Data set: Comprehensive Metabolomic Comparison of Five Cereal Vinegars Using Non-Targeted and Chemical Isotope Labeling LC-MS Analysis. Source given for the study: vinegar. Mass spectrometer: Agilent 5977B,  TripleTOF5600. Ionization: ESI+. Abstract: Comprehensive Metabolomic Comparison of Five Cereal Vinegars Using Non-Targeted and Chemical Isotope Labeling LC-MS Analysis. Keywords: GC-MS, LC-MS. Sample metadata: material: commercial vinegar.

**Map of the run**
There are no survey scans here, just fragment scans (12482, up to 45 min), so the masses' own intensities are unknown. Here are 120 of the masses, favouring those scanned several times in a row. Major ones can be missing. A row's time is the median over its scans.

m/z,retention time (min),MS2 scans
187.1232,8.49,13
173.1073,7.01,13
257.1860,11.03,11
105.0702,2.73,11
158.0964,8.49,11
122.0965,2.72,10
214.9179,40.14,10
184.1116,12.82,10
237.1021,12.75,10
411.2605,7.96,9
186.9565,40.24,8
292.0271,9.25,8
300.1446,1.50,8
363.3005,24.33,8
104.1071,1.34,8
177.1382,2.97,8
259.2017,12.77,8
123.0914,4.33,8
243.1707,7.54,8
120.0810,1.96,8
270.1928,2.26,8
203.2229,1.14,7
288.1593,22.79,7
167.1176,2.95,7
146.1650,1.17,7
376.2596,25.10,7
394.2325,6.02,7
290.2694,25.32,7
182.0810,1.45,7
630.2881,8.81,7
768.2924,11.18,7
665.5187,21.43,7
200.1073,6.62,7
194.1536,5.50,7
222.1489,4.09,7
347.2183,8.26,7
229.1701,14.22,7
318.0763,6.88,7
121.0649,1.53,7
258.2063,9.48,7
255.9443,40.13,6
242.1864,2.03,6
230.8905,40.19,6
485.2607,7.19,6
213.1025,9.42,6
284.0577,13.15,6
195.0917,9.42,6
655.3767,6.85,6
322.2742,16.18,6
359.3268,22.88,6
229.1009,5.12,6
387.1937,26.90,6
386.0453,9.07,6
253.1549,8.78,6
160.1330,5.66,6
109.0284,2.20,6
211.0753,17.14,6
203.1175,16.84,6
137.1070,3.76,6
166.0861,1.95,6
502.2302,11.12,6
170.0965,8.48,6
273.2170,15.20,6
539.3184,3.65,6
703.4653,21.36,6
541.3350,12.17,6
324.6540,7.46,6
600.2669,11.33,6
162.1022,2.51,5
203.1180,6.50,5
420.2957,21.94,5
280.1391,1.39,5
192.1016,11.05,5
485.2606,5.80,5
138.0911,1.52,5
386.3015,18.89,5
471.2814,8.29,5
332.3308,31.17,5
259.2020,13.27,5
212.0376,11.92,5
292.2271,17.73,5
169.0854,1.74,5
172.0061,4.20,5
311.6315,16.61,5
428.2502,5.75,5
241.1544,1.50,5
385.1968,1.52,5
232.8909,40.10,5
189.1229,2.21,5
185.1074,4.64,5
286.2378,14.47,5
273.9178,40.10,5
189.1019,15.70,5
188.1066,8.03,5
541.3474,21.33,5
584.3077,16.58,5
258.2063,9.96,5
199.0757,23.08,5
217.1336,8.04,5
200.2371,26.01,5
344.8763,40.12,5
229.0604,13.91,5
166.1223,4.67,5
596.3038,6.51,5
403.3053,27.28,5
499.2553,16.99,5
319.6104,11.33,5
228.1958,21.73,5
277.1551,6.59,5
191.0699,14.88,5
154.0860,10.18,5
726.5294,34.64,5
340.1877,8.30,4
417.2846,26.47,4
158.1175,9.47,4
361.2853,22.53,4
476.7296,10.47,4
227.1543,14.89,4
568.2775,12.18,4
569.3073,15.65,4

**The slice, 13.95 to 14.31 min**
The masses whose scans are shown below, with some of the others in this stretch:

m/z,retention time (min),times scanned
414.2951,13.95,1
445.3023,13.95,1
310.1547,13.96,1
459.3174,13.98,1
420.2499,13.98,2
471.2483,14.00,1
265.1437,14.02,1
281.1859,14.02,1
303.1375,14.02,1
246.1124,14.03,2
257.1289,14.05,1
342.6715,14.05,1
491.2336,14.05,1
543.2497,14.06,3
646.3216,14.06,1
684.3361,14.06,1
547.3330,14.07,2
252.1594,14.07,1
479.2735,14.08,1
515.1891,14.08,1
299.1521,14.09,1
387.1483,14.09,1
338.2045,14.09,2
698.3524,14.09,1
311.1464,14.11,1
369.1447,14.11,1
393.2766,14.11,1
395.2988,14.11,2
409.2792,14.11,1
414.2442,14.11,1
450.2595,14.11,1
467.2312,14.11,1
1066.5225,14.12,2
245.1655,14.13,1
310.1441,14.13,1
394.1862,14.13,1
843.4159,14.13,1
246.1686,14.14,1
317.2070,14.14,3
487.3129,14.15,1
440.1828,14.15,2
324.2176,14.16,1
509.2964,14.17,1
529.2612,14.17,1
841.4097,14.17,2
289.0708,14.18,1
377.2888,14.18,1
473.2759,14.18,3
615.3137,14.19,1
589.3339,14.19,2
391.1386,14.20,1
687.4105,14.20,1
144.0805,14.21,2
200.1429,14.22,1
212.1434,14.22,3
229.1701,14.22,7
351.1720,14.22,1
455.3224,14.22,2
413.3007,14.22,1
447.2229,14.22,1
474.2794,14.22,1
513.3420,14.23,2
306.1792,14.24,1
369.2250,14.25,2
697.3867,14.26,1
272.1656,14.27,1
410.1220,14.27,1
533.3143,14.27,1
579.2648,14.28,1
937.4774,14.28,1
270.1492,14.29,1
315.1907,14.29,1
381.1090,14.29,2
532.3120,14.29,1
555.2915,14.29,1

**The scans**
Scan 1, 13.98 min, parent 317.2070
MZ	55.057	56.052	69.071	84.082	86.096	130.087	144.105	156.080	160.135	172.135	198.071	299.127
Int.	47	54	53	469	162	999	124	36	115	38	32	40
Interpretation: Likely formula C15H28N2O5 ([M+H]+, ion C15H29N2O5+). Estimated probability 0.87. Class: Carboxylic acids and derivatives. A better scan would help confirm this.
Fragment ions:
- 69.071 = C5H9+
- 86.096 = C5H12N+
- 130.087 = C6H12NO2+

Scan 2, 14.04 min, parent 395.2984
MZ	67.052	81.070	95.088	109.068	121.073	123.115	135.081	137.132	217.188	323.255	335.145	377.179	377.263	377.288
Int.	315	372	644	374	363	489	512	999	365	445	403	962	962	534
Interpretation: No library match. No formula scored well. Losses from the precursor: H2O to 377.288. By mass alone: 137.132 C10H17+, 135.081 C9H11O+, 81.070 C6H9+.

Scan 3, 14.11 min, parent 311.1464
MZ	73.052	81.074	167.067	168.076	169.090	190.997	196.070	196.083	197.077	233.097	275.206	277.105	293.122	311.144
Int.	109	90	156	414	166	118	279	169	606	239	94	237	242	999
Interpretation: The ion is C19H20NO3+. What was isolated is the M+1 isotope of that ion.

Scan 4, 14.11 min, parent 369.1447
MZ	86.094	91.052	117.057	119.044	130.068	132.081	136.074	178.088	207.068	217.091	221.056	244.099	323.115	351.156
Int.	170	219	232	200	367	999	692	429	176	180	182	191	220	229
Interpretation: Likely formula C20H20N2O5 ([M+H]+, ion C20H21N2O5+). Estimated probability 0.87.
Fragment ions:
- 117.057 = C8H7N+•
- 132.081 = C9H10N+
- 178.088 = C10H12NO2+
- 207.068 = C14H9NO+•
- 221.056 = C10H9N2O4+
- 244.099 = C14H14NO3+
- 323.115 = C19H17NO4+•

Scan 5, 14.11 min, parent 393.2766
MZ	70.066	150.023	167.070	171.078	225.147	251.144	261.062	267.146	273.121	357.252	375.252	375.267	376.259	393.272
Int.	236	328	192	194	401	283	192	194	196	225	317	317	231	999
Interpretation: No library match. No formula scored well. Losses from the precursor: H2O to 375.267. By mass alone: 70.066 C4H8N+.

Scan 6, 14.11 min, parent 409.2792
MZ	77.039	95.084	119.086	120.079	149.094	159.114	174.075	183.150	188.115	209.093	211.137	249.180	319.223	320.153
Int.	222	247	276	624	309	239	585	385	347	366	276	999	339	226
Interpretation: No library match. No formula scored well. By mass alone: 119.086 C9H11+, 77.039 C6H5+.

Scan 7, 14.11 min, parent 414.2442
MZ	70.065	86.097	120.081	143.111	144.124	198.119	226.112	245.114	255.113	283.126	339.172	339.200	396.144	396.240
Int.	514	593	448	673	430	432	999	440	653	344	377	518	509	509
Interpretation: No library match. No formula scored well. By mass alone: 120.081 C8H10N+, 86.097 C5H12N+, 70.065 C4H8N+.

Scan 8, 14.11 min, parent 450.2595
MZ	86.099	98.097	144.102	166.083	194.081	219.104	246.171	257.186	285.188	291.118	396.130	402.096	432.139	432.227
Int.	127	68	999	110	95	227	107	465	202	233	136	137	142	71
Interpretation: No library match. No formula scored well. By mass alone: 98.097 C6H12N+.

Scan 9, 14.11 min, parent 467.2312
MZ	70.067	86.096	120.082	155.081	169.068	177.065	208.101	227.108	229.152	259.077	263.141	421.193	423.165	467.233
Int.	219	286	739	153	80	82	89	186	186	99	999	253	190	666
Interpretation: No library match. No formula scored well. Losses from the precursor: C2H6O to 421.193. By mass alone: 120.082 C8H10N+, 86.096 C5H12N+.

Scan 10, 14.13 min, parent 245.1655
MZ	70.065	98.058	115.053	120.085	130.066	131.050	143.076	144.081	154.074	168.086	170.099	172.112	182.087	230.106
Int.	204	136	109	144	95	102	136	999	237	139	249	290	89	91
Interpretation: Tentative composition C15H21N2O+. Estimated probability 0.68.
Fragment ions:
- 70.065 = C4H8N+
- 115.053 = C9H7+
- 130.066 = C9H8N+
- 131.050 = C9H7O+
- 144.081 = C10H10N+
- 172.112 = C12H14N+ loss of C3H7NO

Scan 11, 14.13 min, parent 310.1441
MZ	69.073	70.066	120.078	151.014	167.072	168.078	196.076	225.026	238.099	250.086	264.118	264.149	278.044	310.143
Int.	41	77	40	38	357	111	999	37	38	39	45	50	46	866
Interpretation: The ion is C19H20NO3+. Estimated probability 0.98.
Fragment ions:
- 70.066 = C4H8N+
- 167.072 = C12H9N+•
- 196.076 = C13H10NO+
- 310.143 = C19H20NO3+ (precursor)

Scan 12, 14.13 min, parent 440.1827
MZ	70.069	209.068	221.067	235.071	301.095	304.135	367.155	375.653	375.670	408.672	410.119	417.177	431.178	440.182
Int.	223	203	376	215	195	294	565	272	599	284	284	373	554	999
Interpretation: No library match. No formula scored well.

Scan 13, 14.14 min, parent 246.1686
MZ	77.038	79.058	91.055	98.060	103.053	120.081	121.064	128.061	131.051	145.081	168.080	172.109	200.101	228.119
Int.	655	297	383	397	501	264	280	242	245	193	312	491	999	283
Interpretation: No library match. No formula scored well.

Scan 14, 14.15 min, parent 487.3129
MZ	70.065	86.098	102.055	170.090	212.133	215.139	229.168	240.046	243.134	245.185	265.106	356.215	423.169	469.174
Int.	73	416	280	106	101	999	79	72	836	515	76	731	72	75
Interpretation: Likely formula C23H42N4O7 ([M+H]+, ion C23H43N4O7+). Estimated probability 0.91.
Fragment ions:
- 70.065 = C4H8N+
- 86.098 = C5H12N+
- 102.055 = C4H8NO2+
- 215.139 = C10H19N2O3+
- 243.134 = C11H19N2O4+
- 245.185 = C12H25N2O3+

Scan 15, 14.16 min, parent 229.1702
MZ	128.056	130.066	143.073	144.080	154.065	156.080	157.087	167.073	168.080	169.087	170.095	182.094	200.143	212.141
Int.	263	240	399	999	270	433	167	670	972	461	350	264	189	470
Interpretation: Tentative composition C15H21N2+. Another ion of the same compound would help confirm this.

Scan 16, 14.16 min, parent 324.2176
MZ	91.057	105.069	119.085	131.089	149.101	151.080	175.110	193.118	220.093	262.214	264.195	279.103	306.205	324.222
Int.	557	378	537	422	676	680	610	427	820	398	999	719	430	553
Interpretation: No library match. No formula scored well. By mass alone: 119.085 C9H11+.

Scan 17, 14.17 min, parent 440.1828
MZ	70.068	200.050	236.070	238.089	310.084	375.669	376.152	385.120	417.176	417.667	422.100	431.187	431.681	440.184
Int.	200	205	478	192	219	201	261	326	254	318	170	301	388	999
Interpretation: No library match. No formula scored well.

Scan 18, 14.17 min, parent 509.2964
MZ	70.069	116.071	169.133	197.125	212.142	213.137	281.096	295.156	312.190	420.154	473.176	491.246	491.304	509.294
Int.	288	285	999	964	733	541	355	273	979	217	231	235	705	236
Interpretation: Comes out with scan 14, and together they fit one molecule, C23H42N4O7, as [M+H]+ there and [M+Na]+ here. That would make the ion C23H42N4NaO7+.
Fragment ions:
- 116.071 = C5H10NO2+
- 169.133 = C9H17N2O+
- 212.142 = C13H19NNa+
- 213.137 = C12H18N2Na+
- 295.156 = C16H23O5+
- 312.190 = C13H27N3NaO4+
- 509.294 = C23H42N4NaO7+ (precursor)

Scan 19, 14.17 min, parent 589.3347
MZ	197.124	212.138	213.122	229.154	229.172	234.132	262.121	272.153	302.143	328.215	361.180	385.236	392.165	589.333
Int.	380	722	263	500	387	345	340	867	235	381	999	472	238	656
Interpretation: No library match. No formula scored well.

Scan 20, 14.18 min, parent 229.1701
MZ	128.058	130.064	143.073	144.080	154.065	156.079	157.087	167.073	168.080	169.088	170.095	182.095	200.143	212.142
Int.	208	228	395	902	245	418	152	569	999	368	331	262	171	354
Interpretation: The ion is C15H21N2+. Another ion of the same compound would help confirm this.

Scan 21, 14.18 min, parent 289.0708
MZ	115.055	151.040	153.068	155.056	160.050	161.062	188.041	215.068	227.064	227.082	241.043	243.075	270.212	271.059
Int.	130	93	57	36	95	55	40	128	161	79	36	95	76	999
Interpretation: Likely formula C15H12O6 ([M+H]+, ion C15H13O6+). Estimated probability 0.81.
Fragment ions:
- 115.055 = C9H7+
- 151.040 = C8H7O3+
- 271.059 = C15H11O5+ loss of H2O

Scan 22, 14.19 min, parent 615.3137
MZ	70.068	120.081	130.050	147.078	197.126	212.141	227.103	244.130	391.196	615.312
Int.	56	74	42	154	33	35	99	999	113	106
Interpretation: Likely formula C30H42N6O8 ([M+H]+, ion C30H43N6O8+). Estimated probability 0.97. Class: Polypeptides.
Fragment ions:
- 120.081 = C8H10N+
- 130.050 = C5H8NO3+
- 147.078 = C5H11N2O3+
- 244.130 = C10H18N3O4+
- 391.196 = C14H27N6O7+
- 615.312 = C30H43N6O8+ (precursor)
Candidates for C30H42N6O8 [M+H]+, with the chance of each:
- CCC(C)C(NC(=O)C1CCC(=O)N1)C(=O)NC(Cc1ccccc1)C(=O)N1CCCC1C(=O)NC(CCC(N)=O)C(=O)O (in silico) 14%
- not listed 86%

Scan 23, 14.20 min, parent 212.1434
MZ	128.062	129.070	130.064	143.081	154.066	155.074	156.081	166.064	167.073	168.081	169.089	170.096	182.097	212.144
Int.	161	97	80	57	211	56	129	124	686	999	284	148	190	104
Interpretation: The ion is C15H18N+. Estimated probability 1.00.
Fragment ions:
- 128.062 = C10H8+•
- 129.070 = C10H9+ loss of C5H9N
- 154.066 = C11H8N+ loss of C4H10
- 156.081 = C11H10N+ loss of C4H8
- 168.081 = C12H10N+ loss of C3H8
- 169.089 = C12H11N+•
- 170.096 = C12H12N+ loss of C3H6
- 182.097 = C13H12N+ loss of C2H6
- 212.144 = C15H18N+ (precursor)

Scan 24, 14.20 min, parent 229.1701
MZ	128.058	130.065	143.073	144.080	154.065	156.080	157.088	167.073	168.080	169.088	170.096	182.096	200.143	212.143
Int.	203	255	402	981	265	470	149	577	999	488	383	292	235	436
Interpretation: The ion is C15H21N2+. Estimated probability 1.00.
Fragment ions:
- 130.065 = C9H8N+ loss of C6H13N
- 143.073 = C10H9N+•
- 144.080 = C10H10N+ loss of C5H11N
- 156.080 = C11H10N+ loss of C4H11N
- 157.088 = C11H11N+•
- 169.088 = C12H11N+•
- 200.143 = C14H18N+ loss of CH3N
- 212.143 = C15H18N+ loss of NH3

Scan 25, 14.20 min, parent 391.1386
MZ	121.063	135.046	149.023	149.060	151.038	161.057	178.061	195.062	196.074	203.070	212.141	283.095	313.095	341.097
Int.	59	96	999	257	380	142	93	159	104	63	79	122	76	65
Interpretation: Likely formula C20H22O8 ([M+H]+, ion C20H23O8+). Estimated probability 0.86.
Fragment ions:
- 149.023 = C8H5O3+
- 149.060 = C9H9O2+
- 151.038 = C8H7O3+
- 196.074 = C10H12O4+•
- 203.070 = C12H11O3+
- 283.095 = C17H15O4+

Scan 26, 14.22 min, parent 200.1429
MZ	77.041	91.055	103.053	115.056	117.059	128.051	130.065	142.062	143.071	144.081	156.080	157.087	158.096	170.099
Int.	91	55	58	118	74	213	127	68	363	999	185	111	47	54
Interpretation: The ion is C14H18N+. Estimated probability 0.99.
Fragment ions:
- 91.055 = C7H7+
- 130.065 = C9H8N+ loss of C5H10
- 144.081 = C10H10N+ loss of C4H8
- 156.080 = C11H10N+ loss of C3H8
- 158.096 = C11H12N+ loss of C3H6
Candidates for C14H18N [M]+, with the chance of each:
- 1-butyl-2-methylquinolin-1-ium, CCCC[n+]1c(C)ccc2ccccc21 10%
- not listed 90%

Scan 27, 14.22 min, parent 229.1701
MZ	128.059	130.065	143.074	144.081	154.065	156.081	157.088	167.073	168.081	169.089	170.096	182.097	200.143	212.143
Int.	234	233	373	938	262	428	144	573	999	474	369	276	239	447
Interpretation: Likely formula C15H20N2 ([M+H]+, ion C15H21N2+). Estimated probability 0.99.
Fragment ions:
- 130.065 = C9H8N+ loss of C6H13N
- 143.074 = C10H9N+•
- 144.081 = C10H10N+ loss of C5H11N
- 156.081 = C11H10N+ loss of C4H11N
- 157.088 = C11H11N+•
- 169.089 = C12H11N+•
- 170.096 = C12H12N+ loss of C3H9N
- 200.143 = C14H18N+ loss of CH3N
- 212.143 = C15H18N+ loss of NH3

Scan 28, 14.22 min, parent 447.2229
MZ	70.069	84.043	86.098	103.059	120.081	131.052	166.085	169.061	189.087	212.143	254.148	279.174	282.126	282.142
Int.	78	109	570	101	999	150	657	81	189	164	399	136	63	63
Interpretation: Tentative composition C22H31N4O6+. Estimated probability 0.76.
Fragment ions:
- 120.081 = C8H10N+
- 169.061 = C7H9N2O3+
- 189.087 = C7H13N2O4+
- 212.143 = C15H18N+
- 282.126 = C16H16N3O2+

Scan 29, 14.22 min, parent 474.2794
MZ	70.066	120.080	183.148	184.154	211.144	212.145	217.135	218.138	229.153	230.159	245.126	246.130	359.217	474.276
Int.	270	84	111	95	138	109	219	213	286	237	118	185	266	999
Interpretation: Tentative composition C25H37N4O5+. What was isolated is the M+1 isotope of that ion.

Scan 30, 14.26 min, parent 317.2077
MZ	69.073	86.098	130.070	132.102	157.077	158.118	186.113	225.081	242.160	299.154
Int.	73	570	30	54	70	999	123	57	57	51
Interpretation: Likely formula C15H28N2O5 ([M+H]+, ion C15H29N2O5+). Estimated probability 0.97. Class: Carboxylic acids and derivatives.
Fragment ions:
- 86.098 = C5H12N+
- 132.102 = C6H14NO2+
- 157.077 = C10H9N2+
- 158.118 = C8H16NO2+
- 186.113 = C9H16NO3+

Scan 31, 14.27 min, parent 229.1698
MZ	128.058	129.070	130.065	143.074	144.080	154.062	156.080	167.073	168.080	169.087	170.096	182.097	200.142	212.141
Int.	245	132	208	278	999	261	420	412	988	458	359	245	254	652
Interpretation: The ion is C15H21N2+. Another ion of the same compound would help confirm this.

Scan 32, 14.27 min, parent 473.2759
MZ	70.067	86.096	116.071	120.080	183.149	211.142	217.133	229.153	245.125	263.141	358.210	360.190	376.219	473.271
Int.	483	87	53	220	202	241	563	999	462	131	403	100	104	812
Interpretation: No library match. No formula scored well. By mass alone: 116.071 C5H10NO2+, 86.096 C5H12N+.

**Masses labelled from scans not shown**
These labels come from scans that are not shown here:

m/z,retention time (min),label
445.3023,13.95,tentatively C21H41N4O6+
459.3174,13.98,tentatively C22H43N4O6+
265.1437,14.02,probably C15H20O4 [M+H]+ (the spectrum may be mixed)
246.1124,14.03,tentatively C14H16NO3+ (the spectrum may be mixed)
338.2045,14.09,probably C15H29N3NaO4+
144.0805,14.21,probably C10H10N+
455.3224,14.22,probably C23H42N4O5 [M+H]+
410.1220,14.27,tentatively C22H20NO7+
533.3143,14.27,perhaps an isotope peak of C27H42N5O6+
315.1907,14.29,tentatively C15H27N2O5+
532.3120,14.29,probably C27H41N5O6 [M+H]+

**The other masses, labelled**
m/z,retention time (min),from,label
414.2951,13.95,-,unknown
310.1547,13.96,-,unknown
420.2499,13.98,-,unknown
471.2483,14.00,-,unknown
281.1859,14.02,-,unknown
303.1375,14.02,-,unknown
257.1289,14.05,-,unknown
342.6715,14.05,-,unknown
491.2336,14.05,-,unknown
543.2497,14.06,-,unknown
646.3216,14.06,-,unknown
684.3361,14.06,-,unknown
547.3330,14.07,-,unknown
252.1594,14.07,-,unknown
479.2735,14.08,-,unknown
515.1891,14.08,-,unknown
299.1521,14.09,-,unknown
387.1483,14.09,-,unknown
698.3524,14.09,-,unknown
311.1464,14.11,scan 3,perhaps an isotope peak of C19H20NO3+
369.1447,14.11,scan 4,probably C20H20N2O5 [M+H]+
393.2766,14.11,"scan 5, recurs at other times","unknown (perhaps background, or a peak's tail)"
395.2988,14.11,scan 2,unknown
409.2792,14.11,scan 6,unknown
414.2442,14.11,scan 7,unknown
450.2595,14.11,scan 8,unknown
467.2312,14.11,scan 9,unknown
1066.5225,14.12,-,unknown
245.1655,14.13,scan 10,tentatively C15H21N2O+
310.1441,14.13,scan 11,C19H20NO3+
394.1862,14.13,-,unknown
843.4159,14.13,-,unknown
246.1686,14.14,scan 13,unknown
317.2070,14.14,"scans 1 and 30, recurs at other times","probably C15H28N2O5 [M+H]+ (perhaps background, or a peak's tail)"
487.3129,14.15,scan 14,probably C23H42N4O7 [M+H]+
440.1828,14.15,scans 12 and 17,unknown
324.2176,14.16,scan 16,unknown
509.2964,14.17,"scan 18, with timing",probably [M+Na]+ of the molecule that gives 487.3129 (C23H42N4O7)
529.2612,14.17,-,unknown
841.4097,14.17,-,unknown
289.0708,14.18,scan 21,probably C15H12O6 [M+H]+
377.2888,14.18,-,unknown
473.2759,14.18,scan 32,unknown
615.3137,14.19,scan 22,probably C30H42N6O8 [M+H]+
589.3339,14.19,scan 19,unknown
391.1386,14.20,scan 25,probably C20H22O8 [M+H]+
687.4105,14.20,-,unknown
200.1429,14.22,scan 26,C14H18N+
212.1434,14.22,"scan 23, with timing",probably [M+H-NH3]+ of the molecule that gives 229.1701 (C15H20N2)
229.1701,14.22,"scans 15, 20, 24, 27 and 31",probably C15H20N2 [M+H]+
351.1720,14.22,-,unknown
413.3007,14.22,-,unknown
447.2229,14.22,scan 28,tentatively C22H31N4O6+
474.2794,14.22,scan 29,perhaps an isotope peak of C25H37N4O5+
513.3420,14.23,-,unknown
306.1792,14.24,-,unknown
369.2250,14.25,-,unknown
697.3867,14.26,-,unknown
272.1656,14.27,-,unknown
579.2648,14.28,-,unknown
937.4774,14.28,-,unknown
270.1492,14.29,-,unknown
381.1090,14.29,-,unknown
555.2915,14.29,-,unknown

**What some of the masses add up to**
- At 14.15 min, 2 masses probably come from one molecule, C23H42N4O7: 487.3129 [M+H]+ and 509.2964 [M+Na]+.
- At 14.22 min, 2 masses probably come from one molecule, C15H20N2: 229.1701 [M+H]+ and 212.1434 [M+H-NH3]+.